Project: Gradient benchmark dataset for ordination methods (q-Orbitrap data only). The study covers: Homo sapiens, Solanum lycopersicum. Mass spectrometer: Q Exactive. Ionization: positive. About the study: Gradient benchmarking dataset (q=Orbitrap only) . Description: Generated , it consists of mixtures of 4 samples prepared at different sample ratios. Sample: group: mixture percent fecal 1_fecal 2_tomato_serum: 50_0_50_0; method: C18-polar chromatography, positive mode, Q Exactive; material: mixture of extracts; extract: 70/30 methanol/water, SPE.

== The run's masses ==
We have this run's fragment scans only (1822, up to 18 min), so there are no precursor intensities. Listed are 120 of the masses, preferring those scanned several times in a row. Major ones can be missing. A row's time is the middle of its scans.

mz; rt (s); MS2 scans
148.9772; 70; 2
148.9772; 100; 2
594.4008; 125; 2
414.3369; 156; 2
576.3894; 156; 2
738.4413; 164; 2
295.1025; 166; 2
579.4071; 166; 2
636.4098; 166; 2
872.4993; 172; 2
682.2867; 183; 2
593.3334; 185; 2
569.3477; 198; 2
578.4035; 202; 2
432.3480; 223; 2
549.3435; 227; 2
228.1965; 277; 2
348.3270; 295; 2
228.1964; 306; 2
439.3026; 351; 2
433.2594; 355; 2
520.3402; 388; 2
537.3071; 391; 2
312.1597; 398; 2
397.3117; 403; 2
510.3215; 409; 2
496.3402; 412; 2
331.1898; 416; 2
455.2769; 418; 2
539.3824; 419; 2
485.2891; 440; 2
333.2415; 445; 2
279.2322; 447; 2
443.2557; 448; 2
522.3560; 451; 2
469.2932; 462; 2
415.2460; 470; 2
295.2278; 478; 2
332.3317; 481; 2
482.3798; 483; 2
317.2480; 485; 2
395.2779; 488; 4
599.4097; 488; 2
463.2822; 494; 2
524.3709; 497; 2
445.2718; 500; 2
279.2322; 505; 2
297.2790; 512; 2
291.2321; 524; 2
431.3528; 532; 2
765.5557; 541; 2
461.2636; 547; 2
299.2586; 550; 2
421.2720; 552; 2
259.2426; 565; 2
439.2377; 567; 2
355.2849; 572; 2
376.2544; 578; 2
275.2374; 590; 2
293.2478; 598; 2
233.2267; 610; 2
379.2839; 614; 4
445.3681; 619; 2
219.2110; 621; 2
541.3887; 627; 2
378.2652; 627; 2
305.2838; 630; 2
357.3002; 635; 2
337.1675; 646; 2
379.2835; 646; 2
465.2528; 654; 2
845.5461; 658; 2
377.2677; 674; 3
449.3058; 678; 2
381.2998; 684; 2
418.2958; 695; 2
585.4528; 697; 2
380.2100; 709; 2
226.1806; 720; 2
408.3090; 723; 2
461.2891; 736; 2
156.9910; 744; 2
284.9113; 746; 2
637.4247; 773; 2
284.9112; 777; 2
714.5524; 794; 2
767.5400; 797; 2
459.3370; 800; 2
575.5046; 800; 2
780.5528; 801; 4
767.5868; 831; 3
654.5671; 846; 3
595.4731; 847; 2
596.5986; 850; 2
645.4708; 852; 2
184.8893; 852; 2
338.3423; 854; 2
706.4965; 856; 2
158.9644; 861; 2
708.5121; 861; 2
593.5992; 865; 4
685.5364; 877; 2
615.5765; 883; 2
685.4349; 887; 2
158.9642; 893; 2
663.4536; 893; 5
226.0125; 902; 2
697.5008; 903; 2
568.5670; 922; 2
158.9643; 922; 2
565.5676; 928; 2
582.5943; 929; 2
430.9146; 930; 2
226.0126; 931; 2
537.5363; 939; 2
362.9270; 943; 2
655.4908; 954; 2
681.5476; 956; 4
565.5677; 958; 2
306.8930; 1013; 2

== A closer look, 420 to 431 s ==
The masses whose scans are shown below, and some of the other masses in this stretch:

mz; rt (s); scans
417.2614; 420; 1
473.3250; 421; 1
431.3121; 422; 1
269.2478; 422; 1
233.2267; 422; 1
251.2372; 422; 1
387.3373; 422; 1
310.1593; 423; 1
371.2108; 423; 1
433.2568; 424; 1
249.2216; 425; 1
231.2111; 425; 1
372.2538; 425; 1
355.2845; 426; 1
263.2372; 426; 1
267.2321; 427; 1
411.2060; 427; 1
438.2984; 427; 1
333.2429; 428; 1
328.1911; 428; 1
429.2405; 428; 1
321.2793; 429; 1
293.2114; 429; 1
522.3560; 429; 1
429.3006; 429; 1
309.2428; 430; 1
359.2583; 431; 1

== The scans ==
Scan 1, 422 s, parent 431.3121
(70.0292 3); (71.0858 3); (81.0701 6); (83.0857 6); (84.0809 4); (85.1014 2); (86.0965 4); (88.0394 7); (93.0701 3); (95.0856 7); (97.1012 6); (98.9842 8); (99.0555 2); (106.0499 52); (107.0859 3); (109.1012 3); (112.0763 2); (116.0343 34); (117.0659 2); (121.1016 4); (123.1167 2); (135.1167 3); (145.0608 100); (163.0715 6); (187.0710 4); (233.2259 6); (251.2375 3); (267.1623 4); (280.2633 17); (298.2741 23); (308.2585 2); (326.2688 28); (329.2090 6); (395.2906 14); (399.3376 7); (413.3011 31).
Likely formula C22H42N2O6 ([M+H]+, ion C22H43N2O6+). Estimated probability 0.97. Class: Carboxylic acids and derivatives.
Peak formulas, by exact mass:
  m/z 81.0701 C6H9+
  m/z 83.0857 C6H11+
  m/z 88.0394 C3H6NO2+
  m/z 95.0856 C7H11+
  m/z 97.1012 C7H13+
  m/z 106.0499 C3H8NO3+
  m/z 116.0343 C4H6NO3+
  m/z 145.0608 C5H9N2O3+
  m/z 163.0715 C5H11N2O4+
  m/z 233.2259 C17H29+
  m/z 280.2633 C18H34NO+
  m/z 298.2741 C18H36NO2+
  m/z 326.2688 C19H36NO3+
  m/z 395.2906 C22H39N2O4+ (2 H2O lost)
  m/z 413.3011 C22H41N2O5+ (H2O lost)

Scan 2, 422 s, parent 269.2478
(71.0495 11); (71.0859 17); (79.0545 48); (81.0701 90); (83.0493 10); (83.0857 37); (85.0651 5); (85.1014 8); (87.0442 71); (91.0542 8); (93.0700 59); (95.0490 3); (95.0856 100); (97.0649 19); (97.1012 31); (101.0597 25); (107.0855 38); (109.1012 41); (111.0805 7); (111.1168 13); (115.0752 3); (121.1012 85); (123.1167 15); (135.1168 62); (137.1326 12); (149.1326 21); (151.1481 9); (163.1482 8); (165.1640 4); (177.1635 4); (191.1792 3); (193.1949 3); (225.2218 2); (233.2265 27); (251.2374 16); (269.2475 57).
Ion formula C17H33O2+; adduct and structure open. Estimated probability 1.00.
Peak formulas, by exact mass:
  m/z 71.0495 C4H7O+
  m/z 71.0859 C5H11+
  m/z 79.0545 C6H7+
  m/z 81.0701 C6H9+
  m/z 83.0493 C5H7O+
  m/z 83.0857 C6H11+
  m/z 85.0651 C5H9O+
  m/z 85.1014 C6H13+
  m/z 87.0442 C4H7O2+
  m/z 91.0542 C7H7+
  m/z 93.0700 C7H9+
  m/z 95.0856 C7H11+
  m/z 97.0649 C6H9O+
  m/z 97.1012 C7H13+
  m/z 101.0597 C5H9O2+
  m/z 107.0855 C8H11+
  m/z 109.1012 C8H13+
  m/z 111.0805 C7H11O+
  m/z 111.1168 C8H15+
  m/z 123.1167 C9H15+
  m/z 135.1168 C10H15+
  m/z 137.1326 C10H17+
  m/z 151.1481 C11H19+
  m/z 233.2265 C17H29+ (2 H2O lost)
  m/z 251.2374 C17H31O+ (H2O lost)
  m/z 269.2475 precursor

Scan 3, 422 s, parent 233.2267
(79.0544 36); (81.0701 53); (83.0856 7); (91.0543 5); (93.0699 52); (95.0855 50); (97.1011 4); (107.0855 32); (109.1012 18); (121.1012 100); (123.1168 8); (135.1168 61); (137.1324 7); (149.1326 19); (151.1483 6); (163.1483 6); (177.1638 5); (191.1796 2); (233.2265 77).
Ion formula C17H29+; adduct and structure open. Estimated probability 1.00.
Peak formulas, by exact mass:
  m/z 79.0544 C6H7+
  m/z 81.0701 C6H9+
  m/z 83.0856 C6H11+
  m/z 91.0543 C7H7+
  m/z 93.0699 C7H9+
  m/z 95.0855 C7H11+
  m/z 97.1011 C7H13+
  m/z 107.0855 C8H11+
  m/z 109.1012 C8H13+
  m/z 123.1168 C9H15+
  m/z 135.1168 C10H15+ (C7H14 lost)
  m/z 137.1324 C10H17+ (C7H12 lost)
  m/z 149.1326 C11H17+ (C6H12 lost)
  m/z 151.1483 C11H19+ (C6H10 lost)
  m/z 163.1483 C12H19+ (C5H10 lost)
  m/z 177.1638 C13H21+ (C4H8 lost)
  m/z 233.2265 precursor

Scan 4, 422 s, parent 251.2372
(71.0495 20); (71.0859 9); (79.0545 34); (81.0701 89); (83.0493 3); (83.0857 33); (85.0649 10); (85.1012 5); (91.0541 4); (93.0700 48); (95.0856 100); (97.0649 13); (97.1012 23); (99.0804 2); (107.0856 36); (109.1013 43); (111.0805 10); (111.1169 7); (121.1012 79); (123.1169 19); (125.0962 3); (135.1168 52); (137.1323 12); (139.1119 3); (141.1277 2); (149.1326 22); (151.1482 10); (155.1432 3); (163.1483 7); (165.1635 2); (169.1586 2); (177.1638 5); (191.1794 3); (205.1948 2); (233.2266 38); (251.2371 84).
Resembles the [M+H-H2O]+ spectrum of FA 14:1 (m/z 209.1900); the precursor differs by +C3H6. Ion formula C17H31O+. Suggests C3H6 more (longer chain). The formula is firmer than the structure.
Peak formulas, by exact mass:
  m/z 79.0545 C6H7+
  m/z 81.0701 C6H9+
  m/z 83.0493 C5H7O+
  m/z 83.0857 C6H11+
  m/z 85.0649 C5H9O+
  m/z 85.1012 C6H13+
  m/z 93.0700 C7H9+
  m/z 95.0856 C7H11+
  m/z 97.0649 C6H9O+
  m/z 97.1012 C7H13+
  m/z 99.0804 C6H11O+
  m/z 107.0856 C8H11+
  m/z 109.1013 C8H13+
  m/z 111.0805 C7H11O+
  m/z 111.1169 C8H15+
  m/z 123.1169 C9H15+
  m/z 125.0962 C8H13O+
  m/z 135.1168 C10H15+
  m/z 137.1323 C10H17+
  m/z 139.1119 C9H15O+
  m/z 141.1277 C9H17O+
  m/z 149.1326 C11H17+
  m/z 151.1482 C11H19+
  m/z 155.1432 C10H19O+ (C7H12 lost)
  m/z 163.1483 C12H19+ (C5H12O lost)
  m/z 165.1635 C12H21+ (C5H10O lost)
  m/z 169.1586 C11H21O+ (C6H10 lost)
  m/z 177.1638 C13H21+ (C4H10O lost)
  m/z 191.1794 C14H23+ (C3H8O lost)
  m/z 205.1948 C15H25+ (C2H6O lost)
  m/z 233.2266 C17H29+ (H2O lost)
  m/z 251.2371 precursor

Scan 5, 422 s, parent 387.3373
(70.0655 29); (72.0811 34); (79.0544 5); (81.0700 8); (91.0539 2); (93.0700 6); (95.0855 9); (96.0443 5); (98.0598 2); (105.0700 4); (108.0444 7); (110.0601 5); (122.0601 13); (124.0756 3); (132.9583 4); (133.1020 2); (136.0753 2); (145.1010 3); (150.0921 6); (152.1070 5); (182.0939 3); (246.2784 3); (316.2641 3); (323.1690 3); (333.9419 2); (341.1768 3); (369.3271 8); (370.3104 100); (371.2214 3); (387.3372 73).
Ion formula C25H43N2O+; adduct and structure open. Estimated probability 0.98.
Peak formulas, by exact mass:
  m/z 70.0655 C4H8N+
  m/z 72.0811 C4H10N+
  m/z 79.0544 C6H7+
  m/z 81.0700 C6H9+
  m/z 93.0700 C7H9+
  m/z 95.0855 C7H11+
  m/z 96.0443 C5H6NO+
  m/z 108.0444 C6H6NO+
  m/z 110.0601 C6H8NO+
  m/z 122.0601 C7H8NO+
  m/z 150.0921 C9H12NO+
  m/z 152.1070 C9H14NO+
  m/z 369.3271 C25H41N2+ (H2O lost)
  m/z 370.3104 C25H40NO+ (NH3 lost)
  m/z 387.3372 precursor

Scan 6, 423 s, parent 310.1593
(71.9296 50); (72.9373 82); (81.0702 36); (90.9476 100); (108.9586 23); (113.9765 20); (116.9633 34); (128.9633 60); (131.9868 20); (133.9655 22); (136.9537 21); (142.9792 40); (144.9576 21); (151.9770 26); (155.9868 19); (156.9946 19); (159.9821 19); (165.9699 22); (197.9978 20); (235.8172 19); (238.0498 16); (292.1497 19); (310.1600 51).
Mass differences fit H2O to 292.1497. Small ions: 81.0702 C6H9+.

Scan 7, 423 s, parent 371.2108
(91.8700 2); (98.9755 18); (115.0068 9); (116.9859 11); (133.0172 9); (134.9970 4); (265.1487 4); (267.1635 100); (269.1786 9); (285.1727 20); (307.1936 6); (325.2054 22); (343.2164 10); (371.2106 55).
Mass differences fit CO to 343.2164, CH2O2 to 325.2054.

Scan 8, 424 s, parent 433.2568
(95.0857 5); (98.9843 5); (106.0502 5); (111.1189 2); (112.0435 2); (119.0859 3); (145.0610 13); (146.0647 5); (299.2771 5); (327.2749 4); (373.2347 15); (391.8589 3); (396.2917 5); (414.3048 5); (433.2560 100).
Ion formula probably C23H38NaO6+.

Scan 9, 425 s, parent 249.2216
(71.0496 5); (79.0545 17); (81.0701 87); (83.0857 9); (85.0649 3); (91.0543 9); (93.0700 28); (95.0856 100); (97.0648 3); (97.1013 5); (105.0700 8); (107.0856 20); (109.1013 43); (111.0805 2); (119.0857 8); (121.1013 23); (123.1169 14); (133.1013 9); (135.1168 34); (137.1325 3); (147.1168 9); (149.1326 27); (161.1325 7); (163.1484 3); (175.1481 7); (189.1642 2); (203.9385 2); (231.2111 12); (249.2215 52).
Ion formula C17H29O+; adduct and structure open. Estimated probability 1.00.
Peak formulas, by exact mass:
  m/z 71.0496 C4H7O+
  m/z 79.0545 C6H7+
  m/z 81.0701 C6H9+
  m/z 83.0857 C6H11+
  m/z 91.0543 C7H7+
  m/z 93.0700 C7H9+
  m/z 95.0856 C7H11+
  m/z 97.1013 C7H13+
  m/z 105.0700 C8H9+
  m/z 107.0856 C8H11+
  m/z 109.1013 C8H13+
  m/z 119.0857 C9H11+
  m/z 123.1169 C9H15+
  m/z 133.1013 C10H13+
  m/z 135.1168 C10H15+
  m/z 147.1168 C11H15+
  m/z 149.1326 C11H17+
  m/z 161.1325 C12H17+ (C5H12O lost)
  m/z 175.1481 C13H19+ (C4H10O lost)
  m/z 231.2111 C17H27+ (H2O lost)
  m/z 249.2215 precursor

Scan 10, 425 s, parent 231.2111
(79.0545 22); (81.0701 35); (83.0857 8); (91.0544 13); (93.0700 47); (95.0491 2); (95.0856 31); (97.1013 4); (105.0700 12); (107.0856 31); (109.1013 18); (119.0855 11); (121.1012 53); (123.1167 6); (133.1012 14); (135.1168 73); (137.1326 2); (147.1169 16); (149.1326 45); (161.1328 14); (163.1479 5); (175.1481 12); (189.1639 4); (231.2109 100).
Ion formula C17H27+; adduct and structure open. Estimated probability 1.00.
Candidates for C17H28O [M+H-H2O]+, with the chance of each:
  OC1(C2CCC3CCCCC3C2)C2CCCCC21 0.07
  8-(cyclohepten-1-yl)spiro[4.5]decan-8-ol, OC1(C2=CCCCCC2)CCC2(CCCC2)CC1 0.05
  di(cycloocten-1-yl)methanol, OC(C1=CCCCCCC1)C1=CCCCCCC1 0.04
  other 0.84
Peak formulas, by exact mass:
  m/z 79.0545 C6H7+
  m/z 81.0701 C6H9+
  m/z 83.0857 C6H11+
  m/z 91.0544 C7H7+
  m/z 93.0700 C7H9+
  m/z 95.0856 C7H11+
  m/z 97.1013 C7H13+
  m/z 105.0700 C8H9+
  m/z 107.0856 C8H11+
  m/z 109.1013 C8H13+
  m/z 119.0855 C9H11+
  m/z 123.1167 C9H15+
  m/z 133.1012 C10H13+ (C7H14 lost)
  m/z 135.1168 C10H15+ (C7H12 lost)
  m/z 147.1169 C11H15+ (C6H12 lost)
  m/z 149.1326 C11H17+ (C6H10 lost)
  m/z 161.1328 C12H17+ (C5H10 lost)
  m/z 163.1479 C12H19+ (C5H8 lost)
  m/z 175.1481 C13H19+ (C4H8 lost)
  m/z 189.1639 C14H21+ (C3H6 lost)
  m/z 231.2109 precursor

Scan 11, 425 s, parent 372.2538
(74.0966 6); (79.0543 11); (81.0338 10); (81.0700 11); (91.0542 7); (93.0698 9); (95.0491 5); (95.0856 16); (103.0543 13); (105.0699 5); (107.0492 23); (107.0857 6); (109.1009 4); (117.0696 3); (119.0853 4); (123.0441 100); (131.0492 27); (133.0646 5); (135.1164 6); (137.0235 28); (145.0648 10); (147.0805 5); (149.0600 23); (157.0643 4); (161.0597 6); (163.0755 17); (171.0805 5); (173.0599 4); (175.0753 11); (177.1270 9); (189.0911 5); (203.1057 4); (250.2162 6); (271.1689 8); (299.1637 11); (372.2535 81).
Level 3: related to the [M+H]+ ion of guineensine, CC(C)CNC(=O)C=CC=CCCCCCCC=Cc1ccc2c(c1)OCO2, with -C (-12.0000 Da). So [M+H]+ of C23H33NO3. Treat the relationship as a lead only.
Peak formulas, by exact mass:
  m/z 74.0966 C4H12N+
  m/z 79.0543 C6H7+
  m/z 81.0338 C5H5O+
  m/z 81.0700 C6H9+
  m/z 91.0542 C7H7+
  m/z 93.0698 C7H9+
  m/z 95.0491 C6H7O+
  m/z 95.0856 C7H11+
  m/z 103.0543 C8H7+
  m/z 105.0699 C8H9+
  m/z 107.0492 C7H7O+
  m/z 109.1009 C8H13+
  m/z 117.0696 C9H9+
  m/z 123.0441 C7H7O2+
  m/z 131.0492 C9H7O+
  m/z 133.0646 C9H9O+
  m/z 145.0648 C10H9O+
  m/z 149.0600 C9H9O2+
  m/z 161.0597 C10H9O2+
  m/z 163.0755 C10H11O2+
  m/z 173.0599 C11H9O2+
  m/z 175.0753 C11H11O2+
  m/z 189.0911 C12H13O2+
  m/z 271.1689 C18H23O2+
  m/z 299.1637 C19H23O3+ (C4H11N lost)
  m/z 372.2535 precursor

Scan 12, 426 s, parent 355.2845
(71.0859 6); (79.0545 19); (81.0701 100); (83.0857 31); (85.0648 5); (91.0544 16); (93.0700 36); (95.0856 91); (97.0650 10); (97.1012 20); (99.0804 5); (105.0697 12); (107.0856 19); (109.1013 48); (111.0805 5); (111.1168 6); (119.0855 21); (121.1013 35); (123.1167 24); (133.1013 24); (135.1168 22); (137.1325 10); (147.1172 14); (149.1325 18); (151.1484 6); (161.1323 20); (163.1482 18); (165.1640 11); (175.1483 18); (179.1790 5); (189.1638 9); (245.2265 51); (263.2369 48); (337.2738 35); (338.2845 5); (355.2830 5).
Likely formula C21H38O4 ([M+H]+, ion C21H39O4+). Estimated probability 0.96.
Peak formulas, by exact mass:
  m/z 71.0859 C5H11+
  m/z 79.0545 C6H7+
  m/z 81.0701 C6H9+
  m/z 83.0857 C6H11+
  m/z 85.0648 C5H9O+
  m/z 91.0544 C7H7+
  m/z 93.0700 C7H9+
  m/z 95.0856 C7H11+
  m/z 97.0650 C6H9O+
  m/z 97.1012 C7H13+
  m/z 99.0804 C6H11O+
  m/z 105.0697 C8H9+
  m/z 107.0856 C8H11+
  m/z 109.1013 C8H13+
  m/z 111.0805 C7H11O+
  m/z 111.1168 C8H15+
  m/z 119.0855 C9H11+
  m/z 123.1167 C9H15+
  m/z 133.1013 C10H13+
  m/z 135.1168 C10H15+
  m/z 137.1325 C10H17+
  m/z 147.1172 C11H15+
  m/z 149.1325 C11H17+
  m/z 151.1484 C11H19+
  m/z 161.1323 C12H17+
  m/z 163.1482 C12H19+
  m/z 165.1640 C12H21+
  m/z 175.1483 C13H19+
  m/z 179.1790 C13H23+
  m/z 189.1638 C14H21+
  m/z 245.2265 C18H29+
  m/z 263.2369 C18H31O+ (C3H8O3 lost)
  m/z 337.2738 C21H37O3+ (H2O lost)
  m/z 355.2830 precursor

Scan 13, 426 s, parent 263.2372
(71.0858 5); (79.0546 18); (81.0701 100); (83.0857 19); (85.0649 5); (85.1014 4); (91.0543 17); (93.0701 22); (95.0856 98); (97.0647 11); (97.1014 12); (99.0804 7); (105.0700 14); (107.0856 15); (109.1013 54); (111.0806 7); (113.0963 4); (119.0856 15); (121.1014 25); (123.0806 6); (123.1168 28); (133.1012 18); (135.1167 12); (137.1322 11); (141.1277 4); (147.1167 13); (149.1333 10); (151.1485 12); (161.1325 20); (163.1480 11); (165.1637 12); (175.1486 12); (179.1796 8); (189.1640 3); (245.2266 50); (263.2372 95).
Ion formula C18H31O+; adduct and structure open. Estimated probability 1.00.
Peak formulas, by exact mass:
  m/z 71.0858 C5H11+
  m/z 79.0546 C6H7+
  m/z 81.0701 C6H9+
  m/z 83.0857 C6H11+
  m/z 85.0649 C5H9O+
  m/z 91.0543 C7H7+
  m/z 93.0701 C7H9+
  m/z 95.0856 C7H11+
  m/z 97.0647 C6H9O+
  m/z 97.1014 C7H13+
  m/z 99.0804 C6H11O+
  m/z 105.0700 C8H9+
  m/z 107.0856 C8H11+
  m/z 109.1013 C8H13+
  m/z 111.0806 C7H11O+
  m/z 119.0856 C9H11+
  m/z 123.0806 C8H11O+
  m/z 123.1168 C9H15+
  m/z 133.1012 C10H13+
  m/z 135.1167 C10H15+
  m/z 137.1322 C10H17+
  m/z 147.1167 C11H15+
  m/z 149.1333 C11H17+
  m/z 151.1485 C11H19+
  m/z 161.1325 C12H17+
  m/z 163.1480 C12H19+
  m/z 165.1637 C12H21+ (C6H10O lost)
  m/z 175.1486 C13H19+ (C5H12O lost)
  m/z 179.1796 C13H23+ (C5H8O lost)
  m/z 245.2266 C18H29+ (H2O lost)
  m/z 263.2372 precursor

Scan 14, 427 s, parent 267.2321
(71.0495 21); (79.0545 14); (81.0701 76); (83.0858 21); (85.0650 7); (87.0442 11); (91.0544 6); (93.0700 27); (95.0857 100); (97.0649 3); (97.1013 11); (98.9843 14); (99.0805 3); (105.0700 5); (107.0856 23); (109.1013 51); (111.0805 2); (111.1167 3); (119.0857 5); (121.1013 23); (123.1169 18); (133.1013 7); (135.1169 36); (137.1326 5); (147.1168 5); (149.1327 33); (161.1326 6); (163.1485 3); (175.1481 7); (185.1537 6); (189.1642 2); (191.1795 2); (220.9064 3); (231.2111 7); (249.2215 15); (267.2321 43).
Ion formula C17H31O2+; adduct and structure open. Estimated probability 0.99.
Peak formulas, by exact mass:
  m/z 71.0495 C4H7O+
  m/z 79.0545 C6H7+
  m/z 81.0701 C6H9+
  m/z 83.0858 C6H11+
  m/z 85.0650 C5H9O+
  m/z 87.0442 C4H7O2+
  m/z 91.0544 C7H7+
  m/z 93.0700 C7H9+
  m/z 95.0857 C7H11+
  m/z 97.1013 C7H13+
  m/z 105.0700 C8H9+
  m/z 107.0856 C8H11+
  m/z 109.1013 C8H13+
  m/z 119.0857 C9H11+
  m/z 123.1169 C9H15+
  m/z 133.1013 C10H13+
  m/z 135.1169 C10H15+
  m/z 137.1326 C10H17+
  m/z 149.1327 C11H17+
  m/z 185.1537 C11H21O2+ (C6H10 lost)
  m/z 231.2111 C17H27+ (2 H2O lost)
  m/z 249.2215 C17H29O+ (H2O lost)
  m/z 267.2321 precursor

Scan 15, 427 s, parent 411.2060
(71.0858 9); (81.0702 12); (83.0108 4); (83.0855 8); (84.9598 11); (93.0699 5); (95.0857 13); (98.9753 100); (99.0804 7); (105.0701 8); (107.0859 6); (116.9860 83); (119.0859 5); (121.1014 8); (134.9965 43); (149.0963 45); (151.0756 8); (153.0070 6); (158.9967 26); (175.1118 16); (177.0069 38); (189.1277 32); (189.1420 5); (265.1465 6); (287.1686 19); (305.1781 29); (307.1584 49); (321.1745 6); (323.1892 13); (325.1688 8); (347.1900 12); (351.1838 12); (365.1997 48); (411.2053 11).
Mass differences fit CH2O2 to 365.1997, C2H4O2 to 351.1838, CH2O2 + H2O to 347.1900. Small ions: 151.0756 C9H11O2+, 149.0963 C10H13O+, 119.0859 C9H11+, 107.0859 C8H11+, 105.0701 C8H9+, 99.0804 C6H11O+, 95.0857 C7H11+, 93.0699 C7H9+, 83.0855 C6H11+, 81.0702 C6H9+, 71.0858 C5H11+.

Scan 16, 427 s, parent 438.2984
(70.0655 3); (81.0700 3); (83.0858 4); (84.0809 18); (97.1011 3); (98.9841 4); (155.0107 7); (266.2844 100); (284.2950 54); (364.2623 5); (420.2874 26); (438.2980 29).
C21H44NO6P, seen as [M+H]+: LPE O-16:1. Double-bond position and branching are not determined.
Peak formulas, by exact mass:
  m/z 81.0700 C6H9+
  m/z 83.0858 C6H11+
  m/z 84.0809 C5H10N+
  m/z 97.1011 C7H13+
  m/z 98.9841 H4O4P+
  m/z 155.0107 C3H8O5P+
  m/z 266.2844 C18H36N+
  m/z 284.2950 C18H38NO+
  m/z 364.2623 C18H39NO4P+ (C3H6O2 lost)
  m/z 420.2874 C21H43NO5P+ (H2O lost)
  m/z 438.2980 precursor

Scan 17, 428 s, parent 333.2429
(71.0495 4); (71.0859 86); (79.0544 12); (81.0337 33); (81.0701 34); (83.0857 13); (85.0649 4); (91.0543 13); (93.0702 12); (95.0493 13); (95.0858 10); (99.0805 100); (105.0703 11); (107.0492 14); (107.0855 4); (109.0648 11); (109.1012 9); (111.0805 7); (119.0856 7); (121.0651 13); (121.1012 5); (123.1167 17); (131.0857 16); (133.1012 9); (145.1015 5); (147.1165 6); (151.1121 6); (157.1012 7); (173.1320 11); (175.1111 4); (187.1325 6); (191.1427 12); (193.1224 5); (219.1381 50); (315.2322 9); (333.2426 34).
Ion formula C21H33O3+; adduct and structure open. Estimated probability 0.98.
Peak formulas, by exact mass:
  m/z 71.0495 C4H7O+
  m/z 71.0859 C5H11+
  m/z 79.0544 C6H7+
  m/z 81.0337 C5H5O+
  m/z 81.0701 C6H9+
  m/z 83.0857 C6H11+
  m/z 85.0649 C5H9O+
  m/z 91.0543 C7H7+
  m/z 93.0702 C7H9+
  m/z 95.0493 C6H7O+
  m/z 95.0858 C7H11+
  m/z 99.0805 C6H11O+
  m/z 105.0703 C8H9+
  m/z 107.0492 C7H7O+
  m/z 107.0855 C8H11+
  m/z 109.0648 C7H9O+
  m/z 109.1012 C8H13+
  m/z 111.0805 C7H11O+
  m/z 119.0856 C9H11+
  m/z 121.0651 C8H9O+
  m/z 123.1167 C9H15+
  m/z 131.0857 C10H11+
  m/z 133.1012 C10H13+
  m/z 145.1015 C11H13+
  m/z 147.1165 C11H15+
  m/z 151.1121 C10H15O+
  m/z 157.1012 C12H13+
  m/z 173.1320 C13H17+
  m/z 187.1325 C10H19O3+
  m/z 191.1427 C13H19O+
  m/z 193.1224 C12H17O2+
  m/z 219.1381 C14H19O2+
  m/z 315.2322 C21H31O2+ (H2O lost)
  m/z 333.2426 precursor

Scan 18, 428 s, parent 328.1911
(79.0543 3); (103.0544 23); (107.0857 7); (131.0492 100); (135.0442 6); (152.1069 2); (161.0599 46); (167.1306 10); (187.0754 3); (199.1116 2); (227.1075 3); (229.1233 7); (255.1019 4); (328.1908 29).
Ion formula C20H26NO3+; adduct and structure open. Estimated probability 1.00.
Peak formulas, by exact mass:
  m/z 103.0544 C8H7+
  m/z 107.0857 C8H11+
  m/z 131.0492 C9H7O+
  m/z 135.0442 C8H7O2+
  m/z 161.0599 C10H9O2+
  m/z 229.1233 C15H17O2+ (C5H9NO lost)
  m/z 328.1908 precursor

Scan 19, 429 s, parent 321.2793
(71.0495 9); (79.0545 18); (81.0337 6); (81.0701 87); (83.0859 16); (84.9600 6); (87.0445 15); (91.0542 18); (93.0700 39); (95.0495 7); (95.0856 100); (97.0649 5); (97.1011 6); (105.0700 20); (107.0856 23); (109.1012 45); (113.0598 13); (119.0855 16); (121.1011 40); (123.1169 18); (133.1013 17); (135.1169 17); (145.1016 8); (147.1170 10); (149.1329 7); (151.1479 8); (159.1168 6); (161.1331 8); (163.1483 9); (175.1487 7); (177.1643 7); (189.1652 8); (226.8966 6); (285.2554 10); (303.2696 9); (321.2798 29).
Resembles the [M+H]+ spectrum of FA 20:2 (m/z 309.2788); the precursor differs by +C. So [M+H]+ of C21H36O2. Treat the relationship as a lead only.
Peak formulas, by exact mass:
  m/z 79.0545 C6H7+
  m/z 81.0701 C6H9+
  m/z 83.0859 C6H11+
  m/z 91.0542 C7H7+
  m/z 93.0700 C7H9+
  m/z 95.0495 C6H7O+
  m/z 95.0856 C7H11+
  m/z 97.0649 C6H9O+
  m/z 97.1011 C7H13+
  m/z 105.0700 C8H9+
  m/z 107.0856 C8H11+
  m/z 109.1012 C8H13+
  m/z 119.0855 C9H11+
  m/z 123.1169 C9H15+
  m/z 133.1013 C10H13+
  m/z 135.1169 C10H15+
  m/z 145.1016 C11H13+
  m/z 147.1170 C11H15+
  m/z 149.1329 C11H17+
  m/z 151.1479 C11H19+
  m/z 159.1168 C12H15+
  m/z 161.1331 C12H17+
  m/z 163.1483 C12H19+
  m/z 175.1487 C13H19+
  m/z 177.1643 C13H21+
  m/z 303.2696 C21H35O+ (H2O lost)
  m/z 321.2798 precursor

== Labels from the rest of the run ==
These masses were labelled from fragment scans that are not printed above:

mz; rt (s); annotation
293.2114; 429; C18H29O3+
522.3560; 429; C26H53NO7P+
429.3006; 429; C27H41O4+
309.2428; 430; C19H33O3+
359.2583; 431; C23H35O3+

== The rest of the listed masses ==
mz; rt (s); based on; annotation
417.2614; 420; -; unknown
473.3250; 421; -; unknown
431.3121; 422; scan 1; probably C22H42N2O6 [M+H]+
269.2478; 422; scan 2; C17H33O2+
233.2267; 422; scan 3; C17H29+
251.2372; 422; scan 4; C17H31O+
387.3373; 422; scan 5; C25H43N2O+
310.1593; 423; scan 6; unknown
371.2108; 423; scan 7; unknown
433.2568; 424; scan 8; tentatively C23H38NaO6+
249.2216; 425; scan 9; C17H29O+
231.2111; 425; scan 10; C17H27+
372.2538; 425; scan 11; probably C23H33NO3 [M+H]+
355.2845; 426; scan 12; probably C21H38O4 [M+H]+
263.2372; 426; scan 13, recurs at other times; C18H31O+ (perhaps background, or a peak's tail)
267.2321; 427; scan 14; C17H31O2+
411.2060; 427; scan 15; unknown
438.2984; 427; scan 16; putatively LPE O-16:1, C21H44NO6P [M+H]+
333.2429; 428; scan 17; C21H33O3+
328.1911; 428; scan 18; C20H26NO3+
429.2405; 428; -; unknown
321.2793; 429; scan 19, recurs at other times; probably C21H36O2 [M+H]+ (perhaps background, or a peak's tail)